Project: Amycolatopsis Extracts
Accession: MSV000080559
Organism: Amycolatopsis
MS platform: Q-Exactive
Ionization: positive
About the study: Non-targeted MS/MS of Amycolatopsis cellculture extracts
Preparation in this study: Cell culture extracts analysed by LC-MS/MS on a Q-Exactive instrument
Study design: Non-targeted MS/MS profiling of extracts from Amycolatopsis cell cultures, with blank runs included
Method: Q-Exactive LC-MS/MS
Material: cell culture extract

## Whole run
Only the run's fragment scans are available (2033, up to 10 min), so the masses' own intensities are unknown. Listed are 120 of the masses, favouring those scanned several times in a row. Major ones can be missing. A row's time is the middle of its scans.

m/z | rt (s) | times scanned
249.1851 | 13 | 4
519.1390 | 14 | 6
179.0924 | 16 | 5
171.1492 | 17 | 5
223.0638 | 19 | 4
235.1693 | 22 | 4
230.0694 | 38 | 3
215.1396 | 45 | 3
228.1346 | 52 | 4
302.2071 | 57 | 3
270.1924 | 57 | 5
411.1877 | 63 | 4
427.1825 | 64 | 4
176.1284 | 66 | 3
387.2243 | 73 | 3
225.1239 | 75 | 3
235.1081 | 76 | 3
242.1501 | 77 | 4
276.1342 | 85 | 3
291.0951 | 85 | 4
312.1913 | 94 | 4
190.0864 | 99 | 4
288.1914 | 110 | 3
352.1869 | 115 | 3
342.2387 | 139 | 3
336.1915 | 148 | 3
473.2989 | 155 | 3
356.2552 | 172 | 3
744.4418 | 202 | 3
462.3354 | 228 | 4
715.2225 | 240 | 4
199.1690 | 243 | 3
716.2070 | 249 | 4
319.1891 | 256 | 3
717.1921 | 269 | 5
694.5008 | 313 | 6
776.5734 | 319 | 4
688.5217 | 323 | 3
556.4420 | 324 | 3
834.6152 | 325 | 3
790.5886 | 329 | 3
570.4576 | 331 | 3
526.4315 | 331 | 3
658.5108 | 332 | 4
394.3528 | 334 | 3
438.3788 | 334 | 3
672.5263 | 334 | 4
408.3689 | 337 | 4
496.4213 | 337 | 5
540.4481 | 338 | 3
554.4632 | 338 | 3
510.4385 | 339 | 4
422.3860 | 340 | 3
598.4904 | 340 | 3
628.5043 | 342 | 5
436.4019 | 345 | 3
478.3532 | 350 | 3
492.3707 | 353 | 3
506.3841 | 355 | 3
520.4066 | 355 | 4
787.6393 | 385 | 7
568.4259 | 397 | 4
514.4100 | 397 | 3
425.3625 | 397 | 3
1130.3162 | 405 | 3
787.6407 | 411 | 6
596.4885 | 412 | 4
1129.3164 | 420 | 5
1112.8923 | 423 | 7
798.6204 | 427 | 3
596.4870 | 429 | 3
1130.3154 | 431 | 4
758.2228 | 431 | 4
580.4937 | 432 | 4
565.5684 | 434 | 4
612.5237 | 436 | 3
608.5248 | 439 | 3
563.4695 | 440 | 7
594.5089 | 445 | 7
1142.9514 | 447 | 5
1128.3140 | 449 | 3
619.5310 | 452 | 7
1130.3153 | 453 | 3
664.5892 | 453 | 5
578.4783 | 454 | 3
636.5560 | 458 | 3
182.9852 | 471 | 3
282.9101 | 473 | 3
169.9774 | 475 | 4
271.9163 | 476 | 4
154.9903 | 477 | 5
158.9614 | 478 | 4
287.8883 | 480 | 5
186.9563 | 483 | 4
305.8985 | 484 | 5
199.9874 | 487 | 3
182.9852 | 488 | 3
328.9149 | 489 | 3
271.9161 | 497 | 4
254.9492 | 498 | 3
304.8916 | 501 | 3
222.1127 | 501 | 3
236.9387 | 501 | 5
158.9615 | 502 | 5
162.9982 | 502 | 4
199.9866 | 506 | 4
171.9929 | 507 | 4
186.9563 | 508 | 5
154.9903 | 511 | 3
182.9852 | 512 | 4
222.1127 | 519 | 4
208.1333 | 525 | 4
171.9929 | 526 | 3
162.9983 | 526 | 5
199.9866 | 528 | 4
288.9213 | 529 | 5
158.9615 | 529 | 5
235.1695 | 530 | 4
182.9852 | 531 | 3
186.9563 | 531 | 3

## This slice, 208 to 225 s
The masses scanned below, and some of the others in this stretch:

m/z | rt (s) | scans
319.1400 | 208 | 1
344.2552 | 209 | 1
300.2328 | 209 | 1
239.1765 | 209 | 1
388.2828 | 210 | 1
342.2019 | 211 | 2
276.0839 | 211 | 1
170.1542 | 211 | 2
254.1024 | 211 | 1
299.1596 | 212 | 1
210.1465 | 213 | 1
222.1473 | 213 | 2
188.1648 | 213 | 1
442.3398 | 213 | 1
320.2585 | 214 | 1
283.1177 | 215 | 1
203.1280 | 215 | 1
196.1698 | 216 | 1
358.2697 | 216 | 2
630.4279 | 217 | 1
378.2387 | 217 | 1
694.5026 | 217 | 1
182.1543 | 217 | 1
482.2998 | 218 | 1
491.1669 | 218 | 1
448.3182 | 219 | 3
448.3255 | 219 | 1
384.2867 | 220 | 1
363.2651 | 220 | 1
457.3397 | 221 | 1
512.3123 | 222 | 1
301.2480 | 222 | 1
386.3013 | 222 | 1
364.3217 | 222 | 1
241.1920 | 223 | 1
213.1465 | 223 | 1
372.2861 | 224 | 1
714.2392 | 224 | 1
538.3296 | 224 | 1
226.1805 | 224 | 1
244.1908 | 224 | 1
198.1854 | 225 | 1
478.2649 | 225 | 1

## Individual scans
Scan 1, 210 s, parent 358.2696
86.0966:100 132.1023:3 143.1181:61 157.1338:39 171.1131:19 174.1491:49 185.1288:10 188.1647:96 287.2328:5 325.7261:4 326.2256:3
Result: Ion C18H36N3O4+, likely [M+H]+ of C18H35N3O4; structure open.
Annotated peaks: 86.0966 = C5H12N+; 143.1181 = C7H15N2O+; 157.1338 = C8H17N2O+; 171.1131 = C8H15N2O2+; 174.1491 = C9H20NO2+; 185.1288 = C9H17N2O2+; 188.1647 = C10H22NO2+; 287.2328 = C15H31N2O3+ (loss of C3H5NO)

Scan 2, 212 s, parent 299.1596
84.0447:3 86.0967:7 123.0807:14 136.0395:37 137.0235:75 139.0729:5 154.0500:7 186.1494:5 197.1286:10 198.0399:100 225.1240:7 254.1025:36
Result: Neutral losses: C2H7N to 254.1025. Tentative formulas, best first: C14H23N2O5+ 0.75. If right, neutral C14H22N2O5, [M+H]+. Assuming C14H23N2O5+: assigned ions: 254.1025 C12H16NO5+, 225.1240 C11H17N2O3+, 198.0399 C8H8NO5+, 197.1286 C10H17N2O2+, 186.1494 C10H20NO2+, 154.0500 C7H8NO3+, 137.0235 C7H5O3+, 136.0395 C7H6NO2+, 123.0807 C8H11O+, 86.0967 C5H12N+.

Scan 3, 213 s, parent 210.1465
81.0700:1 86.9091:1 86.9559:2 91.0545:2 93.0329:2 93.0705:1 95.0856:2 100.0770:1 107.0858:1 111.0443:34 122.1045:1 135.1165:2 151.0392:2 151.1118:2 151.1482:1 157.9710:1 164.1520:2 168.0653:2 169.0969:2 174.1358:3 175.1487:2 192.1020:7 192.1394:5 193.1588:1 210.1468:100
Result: The ion is C10H21NNaO2+. This ion alone may not settle the call.

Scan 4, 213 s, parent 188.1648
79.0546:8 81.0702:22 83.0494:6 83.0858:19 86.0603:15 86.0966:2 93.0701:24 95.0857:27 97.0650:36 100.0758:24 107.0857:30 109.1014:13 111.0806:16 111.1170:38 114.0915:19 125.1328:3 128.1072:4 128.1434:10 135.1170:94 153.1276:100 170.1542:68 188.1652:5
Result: The ion is C10H22NO2+.
Annotated peaks: 79.0546 = C6H7+; 81.0702 = C6H9+; 83.0494 = C5H7O+; 83.0858 = C6H11+; 86.0603 = C4H8NO+; 93.0701 = C7H9+; 95.0857 = C7H11+; 97.0650 = C6H9O+; 100.0758 = C5H10NO+ (loss of C5H12O); 107.0857 = C8H11+; 109.1014 = C8H13+; 111.0806 = C7H11O+; 111.1170 = C8H15+ (loss of C2H7NO2); 114.0915 = C6H12NO+ (loss of C4H10O); 128.1434 = C8H18N+ (loss of C2H4O2); 135.1170 = C10H15+ (loss of 2 H2O + NH3); 153.1276 = C10H17O+ (loss of H2O + NH3); 170.1542 = C10H20NO+ (loss of H2O); 188.1652 = precursor

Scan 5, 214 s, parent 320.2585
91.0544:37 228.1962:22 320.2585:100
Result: Ion C20H34NO2+, likely [M]+ of C20H34NO2; structure open. Likely class: Benzene and substituted derivatives.
Annotated peaks: 91.0544 = C7H7+; 228.1962 = C13H26NO2+ (loss of C7H8); 320.2585 = precursor
Chance of each structure for C20H34NO2 [M]+: 17% C[N+](C)(CCCCCCCCCCC(=O)O)Cc1ccccc1 (in silico); 83% something else

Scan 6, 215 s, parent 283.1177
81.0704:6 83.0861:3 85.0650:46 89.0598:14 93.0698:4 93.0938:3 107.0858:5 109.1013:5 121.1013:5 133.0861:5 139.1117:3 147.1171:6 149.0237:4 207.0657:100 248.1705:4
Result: Tentative composition C14H19O6+.
Annotated peaks: 81.0704 = C6H9+; 85.0650 = C5H9O+; 89.0598 = C4H9O2+; 107.0858 = C8H11+; 109.1013 = C8H13+; 121.1013 = C9H13+; 133.0861 = C6H13O3+; 147.1171 = C11H15+; 149.0237 = C8H5O3+; 207.0657 = C11H11O4+ (loss of C3H8O2)

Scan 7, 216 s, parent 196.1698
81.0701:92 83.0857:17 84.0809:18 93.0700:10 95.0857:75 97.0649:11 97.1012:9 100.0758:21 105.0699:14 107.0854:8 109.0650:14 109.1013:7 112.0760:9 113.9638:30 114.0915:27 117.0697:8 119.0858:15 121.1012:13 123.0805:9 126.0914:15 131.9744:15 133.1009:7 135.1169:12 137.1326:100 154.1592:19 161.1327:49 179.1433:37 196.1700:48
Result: The ion is C12H22NO+.
Annotated peaks: 81.0701 = C6H9+; 83.0857 = C6H11+; 84.0809 = C5H10N+; 93.0700 = C7H9+; 95.0857 = C7H11+; 97.0649 = C6H9O+ (loss of C6H13N); 97.1012 = C7H13+ (loss of C5H9NO); 100.0758 = C5H10NO+ (loss of C7H12); 105.0699 = C8H9+; 107.0854 = C8H11+ (loss of C4H11NO); 109.0650 = C7H9O+ (loss of C5H13N); 109.1013 = C8H13+ (loss of C4H9NO); 112.0760 = C6H10NO+ (loss of C6H12); 114.0915 = C6H12NO+ (loss of C6H10); 119.0858 = C9H11+; 121.1012 = C9H13+ (loss of C3H9NO); 123.0805 = C8H11O+ (loss of C4H11N); 126.0914 = C7H12NO+ (loss of C5H10); 133.1009 = C10H13+; 135.1169 = C10H15+ (loss of C2H7NO); 137.1326 = C10H17+ (loss of C2H5NO); 154.1592 = C10H20N+ (loss of C2H2O); 161.1327 = C12H17+ (loss of H2O + NH3); 179.1433 = C12H19O+ (loss of NH3); 196.1700 = precursor

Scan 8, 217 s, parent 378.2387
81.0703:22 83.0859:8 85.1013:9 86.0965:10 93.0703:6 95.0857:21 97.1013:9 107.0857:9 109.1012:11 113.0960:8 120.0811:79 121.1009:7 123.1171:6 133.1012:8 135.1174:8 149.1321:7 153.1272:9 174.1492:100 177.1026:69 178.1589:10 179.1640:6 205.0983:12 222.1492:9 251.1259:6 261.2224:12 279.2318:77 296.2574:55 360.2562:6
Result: Tentative formulas, best first: C20H32N3O4+ 0.56. If right, neutral C20H31N3O4, [M+H]+. Assuming C20H32N3O4+: assigned ions: 279.2318 C18H31O2+, 261.2224 C18H29O+, 222.1492 C13H20NO2+, 205.0983 C11H13N2O2+, 178.1589 C12H20N+, 177.1026 C10H13N2O+, 174.1492 C9H20NO2+, 153.1272 C10H17O+, 149.1321 C11H17+, 135.1174 C10H15+, 133.1012 C10H13+, 123.1171 C9H15+, 121.1009 C9H13+, 120.0811 C8H10N+, 113.0960 C7H13O+, 109.1012 C8H13+, 107.0857 C8H11+, 97.1013 C7H13+, 95.0857 C7H11+, 93.0703 C7H9+, 86.0965 C5H12N+, 85.1013 C6H13+, 83.0859 C6H11+, 81.0703 C6H9+.

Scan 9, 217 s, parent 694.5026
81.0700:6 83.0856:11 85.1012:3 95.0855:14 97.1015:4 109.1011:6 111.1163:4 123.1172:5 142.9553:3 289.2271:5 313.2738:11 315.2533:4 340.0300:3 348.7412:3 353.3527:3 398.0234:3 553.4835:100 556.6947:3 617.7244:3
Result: The ion is C36H73NO9P+.
Annotated peaks: 81.0700 = C6H9+; 83.0856 = C6H11+; 95.0855 = C7H11+; 97.1015 = C7H13+; 109.1011 = C8H13+; 123.1172 = C9H15+; 313.2738 = C19H37O3+; 553.4835 = C34H65O5+

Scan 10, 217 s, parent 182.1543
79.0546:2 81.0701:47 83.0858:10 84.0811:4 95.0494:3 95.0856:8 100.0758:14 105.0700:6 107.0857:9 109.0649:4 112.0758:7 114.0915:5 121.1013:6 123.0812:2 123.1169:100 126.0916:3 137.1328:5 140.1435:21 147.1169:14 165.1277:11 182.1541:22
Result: The ion is C11H20NO+.
Annotated peaks: 81.0701 = C6H9+; 83.0858 = C6H11+ (loss of C5H9NO); 95.0856 = C7H11+ (loss of C4H9NO); 100.0758 = C5H10NO+ (loss of C6H10); 105.0700 = C8H9+; 107.0857 = C8H11+ (loss of C3H9NO); 109.0649 = C7H9O+ (loss of C4H11N); 112.0758 = C6H10NO+ (loss of C5H10); 114.0915 = C6H12NO+ (loss of C5H8); 121.1013 = C9H13+ (loss of C2H7NO); 123.1169 = C9H15+ (loss of C2H5NO); 137.1328 = C10H17+ (loss of CH3NO); 140.1435 = C9H18N+ (loss of C2H2O); 147.1169 = C11H15+ (loss of H2O + NH3); 165.1277 = C11H17O+ (loss of NH3); 182.1541 = precursor

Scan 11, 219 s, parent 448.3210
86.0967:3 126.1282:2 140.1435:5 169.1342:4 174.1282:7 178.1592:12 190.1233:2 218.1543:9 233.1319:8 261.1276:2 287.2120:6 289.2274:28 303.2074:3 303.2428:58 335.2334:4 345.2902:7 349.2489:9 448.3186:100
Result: Fragments with one fitting formula: 174.1282 C12H16N+, 169.1342 C9H17N2O+, 140.1435 C9H18N+, 86.0967 C5H12N+.

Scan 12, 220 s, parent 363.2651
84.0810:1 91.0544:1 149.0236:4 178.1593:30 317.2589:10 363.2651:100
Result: The ion is C21H35N2O3+.
Annotated peaks: 91.0544 = C7H7+; 149.0236 = C8H5O3+; 178.1593 = C12H20N+; 317.2589 = C20H33N2O+ (loss of CH2O2); 363.2651 = precursor

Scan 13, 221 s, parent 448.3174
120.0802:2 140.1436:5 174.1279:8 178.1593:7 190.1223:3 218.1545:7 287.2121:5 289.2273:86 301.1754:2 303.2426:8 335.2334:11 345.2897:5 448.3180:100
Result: Tentative composition C25H42N3O4+. This scan alone may not settle the call.
Annotated peaks: 140.1436 = C9H18N+; 174.1279 = C12H16N+; 178.1593 = C12H20N+; 218.1545 = C14H20NO+; 287.2121 = C18H27N2O+; 289.2273 = C18H29N2O+; 303.2426 = C19H31N2O+; 335.2334 = C19H31N2O3+; 345.2897 = C22H37N2O+; 448.3180 = precursor

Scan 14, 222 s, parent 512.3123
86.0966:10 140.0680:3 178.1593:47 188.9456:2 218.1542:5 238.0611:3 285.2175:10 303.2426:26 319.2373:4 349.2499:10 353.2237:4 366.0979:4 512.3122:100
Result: Fragments with one fitting formula: 86.0966 C5H12N+. Tentative formulas, best first: C29H42N3O5+ 0.28.

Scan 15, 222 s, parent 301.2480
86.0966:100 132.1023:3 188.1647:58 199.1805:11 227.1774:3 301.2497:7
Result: Ion C16H33N2O3+, likely [M+H]+ of C16H32N2O3; structure open.
Annotated peaks: 86.0966 = C5H12N+; 188.1647 = C10H22NO2+; 199.1805 = C11H23N2O+; 301.2497 = precursor
Chance of each structure for C16H32N2O3 [M+H]+: 15% CCCCOC(=O)C(CC(C)C)NC(=O)C(N)CC(C)C (in silico); 85% something else

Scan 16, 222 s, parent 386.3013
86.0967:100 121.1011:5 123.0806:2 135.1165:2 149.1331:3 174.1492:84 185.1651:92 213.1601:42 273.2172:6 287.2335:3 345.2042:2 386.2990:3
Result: The ion is C23H41NNaO2+. This ion alone may not settle the call.
Annotated peaks: 86.0967 = C5H12N+; 121.1011 = C9H13+; 174.1492 = C9H20NO2+; 386.2990 = precursor

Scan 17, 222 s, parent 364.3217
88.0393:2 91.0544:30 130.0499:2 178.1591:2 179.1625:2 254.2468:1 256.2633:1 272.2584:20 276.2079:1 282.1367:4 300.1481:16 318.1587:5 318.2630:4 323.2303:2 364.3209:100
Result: The ion is C23H42NO2+.
Annotated peaks: 88.0393 = C3H6NO2+; 91.0544 = C7H7+; 178.1591 = C12H20N+; 272.2584 = C16H34NO2+ (loss of C7H8); 364.3209 = precursor

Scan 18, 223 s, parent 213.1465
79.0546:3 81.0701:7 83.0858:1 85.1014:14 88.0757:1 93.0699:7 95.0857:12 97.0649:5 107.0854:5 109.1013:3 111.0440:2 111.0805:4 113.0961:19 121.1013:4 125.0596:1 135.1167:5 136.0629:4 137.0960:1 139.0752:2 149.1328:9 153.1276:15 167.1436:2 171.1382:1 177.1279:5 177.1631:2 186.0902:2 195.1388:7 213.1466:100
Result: Ion C10H22NaO3+, likely [M+Na]+ of C10H22O3; structure open. This ion alone may not settle the call.
Annotated peaks: 79.0546 = C6H7+; 81.0701 = C6H9+; 83.0858 = C6H11+; 85.1014 = C6H13+; 93.0699 = C7H9+; 95.0857 = C7H11+; 97.0649 = C6H9O+; 107.0854 = C8H11+; 109.1013 = C8H13+; 111.0805 = C7H11O+; 113.0961 = C7H13O+; 121.1013 = C9H13+; 135.1167 = C10H15+; 153.1276 = C10H17O+; 171.1382 = C10H19O2+; 213.1466 = precursor

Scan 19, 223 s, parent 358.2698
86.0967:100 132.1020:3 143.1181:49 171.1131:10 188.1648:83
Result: Ion C18H36N3O4+, likely [M+H]+ of C18H35N3O4; structure open. Likely class: Polypeptides.
Annotated peaks: 86.0967 = C5H12N+; 143.1181 = C7H15N2O+; 171.1131 = C8H15N2O2+; 188.1648 = C10H22NO2+

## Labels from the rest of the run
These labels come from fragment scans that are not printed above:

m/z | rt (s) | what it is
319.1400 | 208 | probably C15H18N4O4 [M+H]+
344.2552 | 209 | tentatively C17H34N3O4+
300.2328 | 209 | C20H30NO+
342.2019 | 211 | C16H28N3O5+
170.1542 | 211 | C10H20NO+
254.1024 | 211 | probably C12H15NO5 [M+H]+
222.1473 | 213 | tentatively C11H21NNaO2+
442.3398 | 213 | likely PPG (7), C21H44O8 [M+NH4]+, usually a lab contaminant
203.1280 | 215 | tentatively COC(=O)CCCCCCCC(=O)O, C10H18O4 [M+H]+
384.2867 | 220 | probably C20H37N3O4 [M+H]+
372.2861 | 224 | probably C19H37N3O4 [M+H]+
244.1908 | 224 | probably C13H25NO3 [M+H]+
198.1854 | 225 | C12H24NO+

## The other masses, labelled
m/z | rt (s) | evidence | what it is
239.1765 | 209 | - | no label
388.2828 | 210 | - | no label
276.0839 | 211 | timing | probably [M+Na]+ of the molecule that gives 254.1024 (C12H15NO5)
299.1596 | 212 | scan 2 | no label
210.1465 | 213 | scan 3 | probably C10H21NNaO2+
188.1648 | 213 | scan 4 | C10H22NO2+
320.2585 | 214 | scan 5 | probably C20H34NO2 [M]+
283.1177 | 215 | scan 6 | tentatively C14H19O6+
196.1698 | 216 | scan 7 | C12H22NO+
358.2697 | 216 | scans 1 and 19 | probably C18H35N3O4 [M+H]+
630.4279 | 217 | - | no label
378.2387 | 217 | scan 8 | no label
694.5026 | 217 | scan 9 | C36H73NO9P+
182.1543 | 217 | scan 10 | C11H20NO+
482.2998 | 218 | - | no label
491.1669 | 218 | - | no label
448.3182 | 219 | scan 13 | tentatively C25H42N3O4+
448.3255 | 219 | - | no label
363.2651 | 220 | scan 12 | C21H35N2O3+
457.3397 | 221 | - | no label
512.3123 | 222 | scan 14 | no label
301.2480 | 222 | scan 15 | probably C16H32N2O3 [M+H]+
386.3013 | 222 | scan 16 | probably C23H41NNaO2+
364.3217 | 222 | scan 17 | C23H42NO2+
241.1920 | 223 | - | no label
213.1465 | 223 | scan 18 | probably C10H22O3 [M+Na]+
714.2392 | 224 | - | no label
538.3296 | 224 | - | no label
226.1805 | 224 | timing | probably [M+H-H2O]+ of the molecule that gives 244.1908 (C13H25NO3)
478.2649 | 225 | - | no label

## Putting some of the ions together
- At 211 s, 2 masses probably come from one molecule, C12H15NO5: 254.1024 [M+H]+ and 276.0839 [M+Na]+.
- At 224 s, 2 masses probably come from one molecule, C13H25NO3: 244.1908 [M+H]+ and 226.1805 [M+H-H2O]+.